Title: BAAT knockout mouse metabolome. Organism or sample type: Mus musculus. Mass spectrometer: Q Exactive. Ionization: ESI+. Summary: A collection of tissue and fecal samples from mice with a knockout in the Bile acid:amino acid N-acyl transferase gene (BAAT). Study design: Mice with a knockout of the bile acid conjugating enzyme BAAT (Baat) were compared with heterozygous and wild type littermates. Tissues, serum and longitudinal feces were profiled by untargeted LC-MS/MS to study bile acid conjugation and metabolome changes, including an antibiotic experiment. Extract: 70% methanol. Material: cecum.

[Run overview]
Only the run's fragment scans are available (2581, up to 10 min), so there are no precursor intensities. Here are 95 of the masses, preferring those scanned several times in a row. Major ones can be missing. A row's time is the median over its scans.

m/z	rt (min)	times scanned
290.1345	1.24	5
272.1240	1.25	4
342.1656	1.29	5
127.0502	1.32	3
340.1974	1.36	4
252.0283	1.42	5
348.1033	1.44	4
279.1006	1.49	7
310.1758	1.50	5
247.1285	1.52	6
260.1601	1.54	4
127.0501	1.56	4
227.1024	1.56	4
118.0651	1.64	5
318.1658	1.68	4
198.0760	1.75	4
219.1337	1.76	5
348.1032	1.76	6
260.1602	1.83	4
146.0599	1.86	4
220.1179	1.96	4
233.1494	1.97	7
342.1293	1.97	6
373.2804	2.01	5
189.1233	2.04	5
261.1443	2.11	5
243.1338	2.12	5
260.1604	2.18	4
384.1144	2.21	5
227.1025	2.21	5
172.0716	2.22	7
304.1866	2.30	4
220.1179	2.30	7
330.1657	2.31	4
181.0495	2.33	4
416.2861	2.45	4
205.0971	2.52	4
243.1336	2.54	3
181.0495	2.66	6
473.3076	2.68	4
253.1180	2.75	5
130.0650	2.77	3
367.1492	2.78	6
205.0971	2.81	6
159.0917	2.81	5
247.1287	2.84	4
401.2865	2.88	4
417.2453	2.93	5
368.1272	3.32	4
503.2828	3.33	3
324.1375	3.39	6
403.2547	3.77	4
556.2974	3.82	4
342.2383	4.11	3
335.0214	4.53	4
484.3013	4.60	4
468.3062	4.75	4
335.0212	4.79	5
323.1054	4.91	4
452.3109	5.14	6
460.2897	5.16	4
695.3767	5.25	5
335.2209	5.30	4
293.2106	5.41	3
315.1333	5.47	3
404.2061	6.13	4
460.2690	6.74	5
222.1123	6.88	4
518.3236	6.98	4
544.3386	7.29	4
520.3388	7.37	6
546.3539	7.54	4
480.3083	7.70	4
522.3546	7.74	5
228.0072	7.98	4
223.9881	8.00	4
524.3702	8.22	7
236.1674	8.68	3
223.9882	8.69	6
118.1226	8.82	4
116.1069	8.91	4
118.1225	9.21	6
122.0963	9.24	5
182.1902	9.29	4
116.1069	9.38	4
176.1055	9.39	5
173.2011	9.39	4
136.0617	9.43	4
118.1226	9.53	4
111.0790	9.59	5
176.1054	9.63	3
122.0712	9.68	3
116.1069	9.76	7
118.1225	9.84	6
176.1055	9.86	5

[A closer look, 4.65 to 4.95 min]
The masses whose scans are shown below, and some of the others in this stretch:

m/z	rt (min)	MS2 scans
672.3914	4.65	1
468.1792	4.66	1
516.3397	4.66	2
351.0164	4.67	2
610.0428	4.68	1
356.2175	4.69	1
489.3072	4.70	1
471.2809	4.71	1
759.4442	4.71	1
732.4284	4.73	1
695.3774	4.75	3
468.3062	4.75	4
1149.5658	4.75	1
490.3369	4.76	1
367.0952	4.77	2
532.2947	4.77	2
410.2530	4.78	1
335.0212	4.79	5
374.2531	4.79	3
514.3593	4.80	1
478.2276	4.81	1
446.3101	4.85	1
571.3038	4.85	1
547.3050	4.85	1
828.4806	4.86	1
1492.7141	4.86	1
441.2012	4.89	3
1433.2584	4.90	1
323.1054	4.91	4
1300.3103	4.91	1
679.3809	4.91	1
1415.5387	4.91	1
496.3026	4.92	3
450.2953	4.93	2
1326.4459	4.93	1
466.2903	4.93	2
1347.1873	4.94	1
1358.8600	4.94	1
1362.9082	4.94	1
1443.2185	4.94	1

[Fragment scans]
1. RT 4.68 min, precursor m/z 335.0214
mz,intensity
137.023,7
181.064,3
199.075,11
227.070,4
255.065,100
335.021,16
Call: The ion is C15H11O7S+.
Peaks:
137.023 C7H5O3+
199.075 C13H11O2+
227.070 C14H11O3+
255.065 C15H11O4+
335.021 C15H11O7S+ (precursor)

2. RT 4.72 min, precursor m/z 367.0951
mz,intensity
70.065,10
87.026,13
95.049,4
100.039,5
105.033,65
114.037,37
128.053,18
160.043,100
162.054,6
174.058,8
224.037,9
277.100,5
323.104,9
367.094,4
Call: Likely formula C16H18N2O6S ([M+H]+, ion C16H19N2O6S+).
Peaks:
70.065 C4H8N+
87.026 C4H7S+
100.039 C4H6NO2+
105.033 C7H5O+
114.037 C5H8NS+
128.053 C6H10NS+
160.043 C6H10NO2S+
162.054 C9H8NO2+
174.058 C7H12NO2S+
224.037 C10H10NO3S+
277.100 C14H17N2O2S+
367.094 C16H19N2O6S+ (precursor)
Ranked candidates for C16H18N2O6S [M+H]+:
CC1(C)SC(C(NC(=O)C(=O)c2ccccc2)C(=O)O)NC1C(=O)O (in silico): 15%
CC1(C)SC(C(=O)C(NC(=O)c2ccccc2)C(=O)O)NC1C(=O)O (in silico): 5%
other: 80%

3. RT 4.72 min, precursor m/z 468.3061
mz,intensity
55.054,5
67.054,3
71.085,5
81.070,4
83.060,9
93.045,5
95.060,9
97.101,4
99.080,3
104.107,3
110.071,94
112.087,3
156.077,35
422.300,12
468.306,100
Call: Likely formula C24H41N3O6 ([M+H]+, ion C24H42N3O6+).
Peaks:
55.054 C4H7+
71.085 C5H11+
83.060 C4H7N2+
93.045 C5H5N2+
95.060 C5H7N2+
110.071 C5H8N3+
156.077 C6H10N3O2+
422.300 C23H40N3O4+
468.306 C24H42N3O6+ (precursor)

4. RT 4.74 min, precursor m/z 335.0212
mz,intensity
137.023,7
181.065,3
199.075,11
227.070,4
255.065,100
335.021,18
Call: The ion is C15H11O7S+. Likely class: Isoflavonoids.
Peaks:
137.023 C7H5O3+
199.075 C13H11O2+
227.070 C14H11O3+
255.065 C15H11O4+
335.021 C15H11O7S+ (precursor)

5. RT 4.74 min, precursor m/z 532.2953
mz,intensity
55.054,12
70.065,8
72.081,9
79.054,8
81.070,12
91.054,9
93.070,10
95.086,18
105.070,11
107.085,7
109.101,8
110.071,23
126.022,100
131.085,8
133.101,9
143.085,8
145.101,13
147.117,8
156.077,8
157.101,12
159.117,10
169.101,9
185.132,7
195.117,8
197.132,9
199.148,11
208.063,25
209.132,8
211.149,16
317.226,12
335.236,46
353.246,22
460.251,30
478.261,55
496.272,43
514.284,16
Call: Likely formula C26H45NO8S ([M+H]+, ion C26H46NO8S+).
Peaks:
55.054 C4H7+
70.065 C4H8N+
72.081 C4H10N+
79.054 C6H7+
81.070 C6H9+
91.054 C7H7+
93.070 C7H9+
95.086 C7H11+
105.070 C8H9+
107.085 C8H11+
109.101 C8H13+
126.022 C2H8NO3S+
131.085 C10H11+
133.101 C10H13+
143.085 C11H11+
145.101 C11H13+
147.117 C11H15+
157.101 C12H13+
159.117 C12H15+
169.101 C13H13+
185.132 C14H17+
195.117 C15H15+
197.132 C15H17+
199.148 C15H19+
208.063 C7H14NO4S+
209.132 C16H17+
211.149 C16H19+
317.226 C24H29+
335.236 C24H31O+
353.246 C24H33O2+
460.251 C26H38NO4S+
478.261 C26H40NO5S+
496.272 C26H42NO6S+
514.284 C26H44NO7S+
Ranked candidates for C26H45NO8S [M+H]+:
CC(CCC(=O)NCCS(=O)(=O)O)C1CCC2C3C(O)CC4C(O)C(O)CCC4(C)C3CC(O)C12C: 9%
CC(CCC(=O)NCCS(=O)(=O)O)C1CCC2(O)C3C(O)CC4CC(O)CC(O)C4(C)C3CCC12C: 5%
CC(CC(O)C(=O)NCCS(=O)(=O)O)C1CC(O)C2C3C(O)CC4CC(O)CCC4(C)C3CCC12C: 5%
CC(CCC(=O)NCCS(=O)(=O)O)C1CCC2C3C(O)C(O)C4CC(O)CCC4(C)C3CC(O)C12C (in silico): 3%
other: 78%

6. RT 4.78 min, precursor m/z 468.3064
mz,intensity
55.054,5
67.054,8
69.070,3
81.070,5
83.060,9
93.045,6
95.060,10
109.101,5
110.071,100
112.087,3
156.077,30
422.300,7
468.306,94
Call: Likely formula C24H41N3O6 ([M+H]+, ion C24H42N3O6+).
Peaks:
55.054 C4H7+
67.054 C5H7+
81.070 C6H9+
83.060 C4H7N2+
93.045 C5H5N2+
95.060 C5H7N2+
109.101 C8H13+
110.071 C5H8N3+
156.077 C6H10N3O2+
422.300 C23H40N3O4+
468.306 C24H42N3O6+ (precursor)

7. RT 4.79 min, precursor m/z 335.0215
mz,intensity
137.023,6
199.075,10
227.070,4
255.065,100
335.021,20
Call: Likely formula C15H10O7S ([M+H]+, ion C15H11O7S+).
Peaks:
137.023 C7H5O3+
199.075 C13H11O2+
227.070 C14H11O3+
255.065 C15H11O4+
335.021 C15H11O7S+ (precursor)
Ranked candidates for C15H10O7S [M+H]+:
[3-(4-hydroxyphenyl)-4-oxochromen-7-yl] hydrogen sulfate, O=c1c(-c2ccc(O)cc2)coc2cc(OS(=O)(=O)O)ccc12: 19%
Daidzein 4'-sulfate, O=c1c(-c2ccc(OS(=O)(=O)O)cc2)coc2cc(O)ccc12: 12%
other: 69%

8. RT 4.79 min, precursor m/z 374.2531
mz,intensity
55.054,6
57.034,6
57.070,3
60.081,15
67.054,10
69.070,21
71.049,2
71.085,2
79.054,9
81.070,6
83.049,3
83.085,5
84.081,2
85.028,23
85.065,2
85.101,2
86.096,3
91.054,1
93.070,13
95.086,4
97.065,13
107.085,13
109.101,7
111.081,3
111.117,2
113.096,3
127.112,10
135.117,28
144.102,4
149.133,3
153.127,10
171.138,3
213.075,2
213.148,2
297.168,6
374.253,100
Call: CAR 12:1;O2, C19H35NO6, [M+H]+; acylcarnitine by its class-specific fragments.
Peaks:
55.054 C4H7+
57.034 C3H5O+
57.070 C4H9+
60.081 C3H10N+
67.054 C5H7+
69.070 C5H9+
71.049 C4H7O+
71.085 C5H11+
79.054 C6H7+
81.070 C6H9+
83.049 C5H7O+
83.085 C6H11+
84.081 C5H10N+
85.028 C4H5O2+
85.065 C5H9O+
85.101 C6H13+
86.096 C5H12N+
91.054 C7H7+
93.070 C7H9+
95.086 C7H11+
97.065 C6H9O+
107.085 C8H11+
109.101 C8H13+
111.081 C7H11O+
111.117 C8H15+
113.096 C7H13O+
127.112 C8H15O+
135.117 C10H15+
144.102 C7H14NO2+
149.133 C11H17+
153.127 C10H17O+
171.138 C10H19O2+
213.148 C12H21O3+
297.168 C16H25O5+
374.253 C19H36NO6+ (precursor)

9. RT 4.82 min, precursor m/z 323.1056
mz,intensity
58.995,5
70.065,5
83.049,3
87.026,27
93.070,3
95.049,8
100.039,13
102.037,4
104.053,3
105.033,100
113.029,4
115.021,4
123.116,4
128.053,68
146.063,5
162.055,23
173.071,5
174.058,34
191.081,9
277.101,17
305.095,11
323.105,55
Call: Likely formula C15H18N2O4S ([M+H]+, ion C15H19N2O4S+).
Peaks:
58.995 C2H3S+
70.065 C4H8N+
87.026 C4H7S+
95.049 C6H7O+
100.039 C4H6NO2+
105.033 C7H5O+
115.021 C5H7OS+
128.053 C6H10NS+
146.063 C6H12NOS+
162.055 C9H8NO2+
173.071 C10H9N2O+
174.058 C7H12NO2S+
191.081 C10H11N2O2+
277.101 C14H17N2O2S+
305.095 C15H17N2O3S+
323.105 C15H19N2O4S+ (precursor)
Ranked candidates for C15H18N2O4S [M+H]+:
CC1(C)SC(CNC(=O)C(=O)c2ccccc2)NC1C(=O)O (in silico): 22%
other: 78%

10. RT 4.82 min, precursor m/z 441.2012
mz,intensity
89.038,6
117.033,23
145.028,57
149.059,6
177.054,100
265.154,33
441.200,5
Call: [M+H]+ of C24H28N2O6. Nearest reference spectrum Diferuloyl putrescine, COc1cc(C=CC(=O)NCCCCNC(=O)C=Cc2ccc(O)c(OC)c2)ccc1O; the fit is partial, so an isomer is as likely.
Peaks:
117.033 C8H5O+
145.028 C9H5O2+
149.059 C9H9O2+
177.054 C10H9O3+
265.154 C14H21N2O3+
441.200 C24H29N2O6+ (precursor)

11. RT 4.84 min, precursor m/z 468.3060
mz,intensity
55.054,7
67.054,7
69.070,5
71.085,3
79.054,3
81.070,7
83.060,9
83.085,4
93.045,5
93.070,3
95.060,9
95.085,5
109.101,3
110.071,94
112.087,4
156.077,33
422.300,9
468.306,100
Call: Likely formula C24H41N3O6 ([M+H]+, ion C24H42N3O6+).
Peaks:
55.054 C4H7+
67.054 C5H7+
69.070 C5H9+
81.070 C6H9+
83.060 C4H7N2+
83.085 C6H11+
93.045 C5H5N2+
95.060 C5H7N2+
95.085 C7H11+
110.071 C5H8N3+
112.087 C5H10N3+
156.077 C6H10N3O2+
422.300 C23H40N3O4+
468.306 C24H42N3O6+ (precursor)

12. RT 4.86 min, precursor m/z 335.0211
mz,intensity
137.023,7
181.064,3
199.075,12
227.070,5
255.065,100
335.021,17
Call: The ion is C15H11O7S+.
Peaks:
137.023 C7H5O3+
199.075 C13H11O2+
227.070 C14H11O3+
255.065 C15H11O4+
335.021 C15H11O7S+ (precursor)

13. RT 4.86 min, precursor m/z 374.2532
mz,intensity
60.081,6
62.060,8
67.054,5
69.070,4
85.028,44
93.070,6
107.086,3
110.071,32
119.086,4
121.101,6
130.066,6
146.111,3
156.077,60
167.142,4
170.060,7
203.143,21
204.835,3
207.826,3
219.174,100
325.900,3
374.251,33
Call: Level 3: CAR 12:1;O2 | C19H35NO6 | [M+H]+.
Peaks:
60.081 C3H10N+
62.060 C2H8NO+
67.054 C5H7+
85.028 C4H5O2+
93.070 C7H9+
121.101 C9H13+
130.066 C9H8N+
170.060 C11H8NO+
203.143 C14H19O+
374.251 C19H36NO6+ (precursor)

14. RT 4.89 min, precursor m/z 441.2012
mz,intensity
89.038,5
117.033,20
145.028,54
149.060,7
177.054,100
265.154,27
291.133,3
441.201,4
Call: Level 3: C24H28N2O6 | [M+H]+ | Diferuloyl putrescine or isomer | C(CCCNC(=O)C=Cc1ccc(O)c(OC)c1)NC(=O)C=Cc1ccc(O)c(OC)c1.
Peaks:
117.033 C8H5O+
145.028 C9H5O2+
149.060 C9H9O2+
177.054 C10H9O3+
265.154 C14H21N2O3+
441.201 C24H29N2O6+ (precursor)

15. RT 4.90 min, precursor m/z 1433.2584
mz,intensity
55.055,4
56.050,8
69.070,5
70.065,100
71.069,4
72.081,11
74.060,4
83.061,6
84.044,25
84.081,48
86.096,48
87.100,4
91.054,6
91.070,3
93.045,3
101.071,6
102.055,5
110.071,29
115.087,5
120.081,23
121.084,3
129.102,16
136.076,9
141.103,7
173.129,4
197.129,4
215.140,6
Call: Fragments with one fitting formula: 141.103 C7H13N2O+, 136.076 C8H10NO+, 129.102 C6H13N2O+, 120.081 C8H10N+, 110.071 C5H8N3+, 101.071 C4H9N2O+, 91.054 C7H7+, 86.096 C5H12N+, 84.081 C5H10N+, 84.044 C4H6NO+, 83.061 C4H7N2+, 72.081 C4H10N+, 70.065 C4H8N+, 56.050 C3H6N+.

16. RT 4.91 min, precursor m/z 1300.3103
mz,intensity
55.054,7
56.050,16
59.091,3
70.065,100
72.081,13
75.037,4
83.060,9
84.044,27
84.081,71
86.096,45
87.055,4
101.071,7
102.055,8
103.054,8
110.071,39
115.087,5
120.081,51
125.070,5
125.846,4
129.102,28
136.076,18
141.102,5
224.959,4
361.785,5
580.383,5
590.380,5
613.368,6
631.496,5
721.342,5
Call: Fragments with one fitting formula: 136.076 C8H10NO+, 129.102 C6H13N2O+, 120.081 C8H10N+, 110.071 C5H8N3+, 103.054 C8H7+, 102.055 C4H8NO2+, 101.071 C4H9N2O+, 86.096 C5H12N+, 84.081 C5H10N+, 84.044 C4H6NO+, 83.060 C4H7N2+, 72.081 C4H10N+, 70.065 C4H8N+, 56.050 C3H6N+, 55.054 C4H7+.

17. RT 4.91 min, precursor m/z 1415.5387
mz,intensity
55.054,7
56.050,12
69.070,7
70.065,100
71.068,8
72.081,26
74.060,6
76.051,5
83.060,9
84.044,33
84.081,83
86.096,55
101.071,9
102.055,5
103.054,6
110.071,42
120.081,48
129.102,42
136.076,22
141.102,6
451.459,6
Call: Fragments with one fitting formula: 141.102 C7H13N2O+, 136.076 C8H10NO+, 129.102 C6H13N2O+, 120.081 C8H10N+, 110.071 C5H8N3+, 103.054 C8H7+, 102.055 C4H8NO2+, 101.071 C4H9N2O+, 86.096 C5H12N+, 84.081 C5H10N+, 84.044 C4H6NO+, 83.060 C4H7N2+, 74.060 C3H8NO+, 72.081 C4H10N+, 70.065 C4H8N+, 69.070 C5H9+, 56.050 C3H6N+, 55.054 C4H7+.

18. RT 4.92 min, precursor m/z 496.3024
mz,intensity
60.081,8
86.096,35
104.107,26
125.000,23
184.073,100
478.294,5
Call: Lipid PC 15:0 (C23H46NO8P, [M+H]+); chains and positions are not fixed.
Peaks:
60.081 C3H10N+
86.096 C5H12N+
104.107 C5H14NO+
125.000 C2H6O4P+
184.073 C5H15NO4P+
478.294 C23H45NO7P+

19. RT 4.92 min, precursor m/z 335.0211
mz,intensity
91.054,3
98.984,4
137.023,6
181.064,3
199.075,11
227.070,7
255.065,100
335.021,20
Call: The ion is C15H11O7S+.
Peaks:
137.023 C7H5O3+
199.075 C13H11O2+
227.070 C14H11O3+
255.065 C15H11O4+
335.021 C15H11O7S+ (precursor)

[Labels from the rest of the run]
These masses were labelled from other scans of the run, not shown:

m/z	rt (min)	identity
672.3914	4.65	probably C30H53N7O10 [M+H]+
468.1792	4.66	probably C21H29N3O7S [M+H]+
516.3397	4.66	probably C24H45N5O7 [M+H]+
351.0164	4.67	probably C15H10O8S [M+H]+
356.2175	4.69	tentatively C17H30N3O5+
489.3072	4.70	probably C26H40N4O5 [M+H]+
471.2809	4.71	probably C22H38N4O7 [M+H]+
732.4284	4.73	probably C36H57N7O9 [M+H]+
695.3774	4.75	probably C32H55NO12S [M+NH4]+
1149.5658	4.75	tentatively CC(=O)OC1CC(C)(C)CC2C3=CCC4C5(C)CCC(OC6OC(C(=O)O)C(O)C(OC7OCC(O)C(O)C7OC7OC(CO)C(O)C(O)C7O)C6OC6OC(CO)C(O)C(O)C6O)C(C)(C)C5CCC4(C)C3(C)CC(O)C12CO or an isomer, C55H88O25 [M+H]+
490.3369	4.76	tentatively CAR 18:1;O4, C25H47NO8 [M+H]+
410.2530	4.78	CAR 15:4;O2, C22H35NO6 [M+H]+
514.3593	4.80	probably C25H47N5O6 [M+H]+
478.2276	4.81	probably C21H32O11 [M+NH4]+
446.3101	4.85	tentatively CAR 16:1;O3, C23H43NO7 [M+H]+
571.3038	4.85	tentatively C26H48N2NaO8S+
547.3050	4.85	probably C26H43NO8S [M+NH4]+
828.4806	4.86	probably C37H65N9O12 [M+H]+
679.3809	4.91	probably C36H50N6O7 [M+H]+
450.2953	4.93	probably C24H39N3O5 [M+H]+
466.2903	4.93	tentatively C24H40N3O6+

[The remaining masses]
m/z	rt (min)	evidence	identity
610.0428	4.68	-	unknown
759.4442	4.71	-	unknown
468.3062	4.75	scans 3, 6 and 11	probably C24H41N3O6 [M+H]+
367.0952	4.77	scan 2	probably C16H18N2O6S [M+H]+
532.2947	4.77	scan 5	probably C26H45NO8S [M+H]+
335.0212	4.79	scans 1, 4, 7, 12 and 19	probably C15H10O7S [M+H]+
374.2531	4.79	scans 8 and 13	CAR 12:1;O2, C19H35NO6 [M+H]+
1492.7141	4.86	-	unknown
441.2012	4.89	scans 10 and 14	tentatively Diferuloyl putrescine or an isomer, C24H28N2O6 [M+H]+
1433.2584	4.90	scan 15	unknown
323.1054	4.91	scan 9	probably C15H18N2O4S [M+H]+
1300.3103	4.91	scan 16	unknown
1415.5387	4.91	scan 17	unknown
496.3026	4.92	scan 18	PC 15:0, C23H46NO8P [M+H]+
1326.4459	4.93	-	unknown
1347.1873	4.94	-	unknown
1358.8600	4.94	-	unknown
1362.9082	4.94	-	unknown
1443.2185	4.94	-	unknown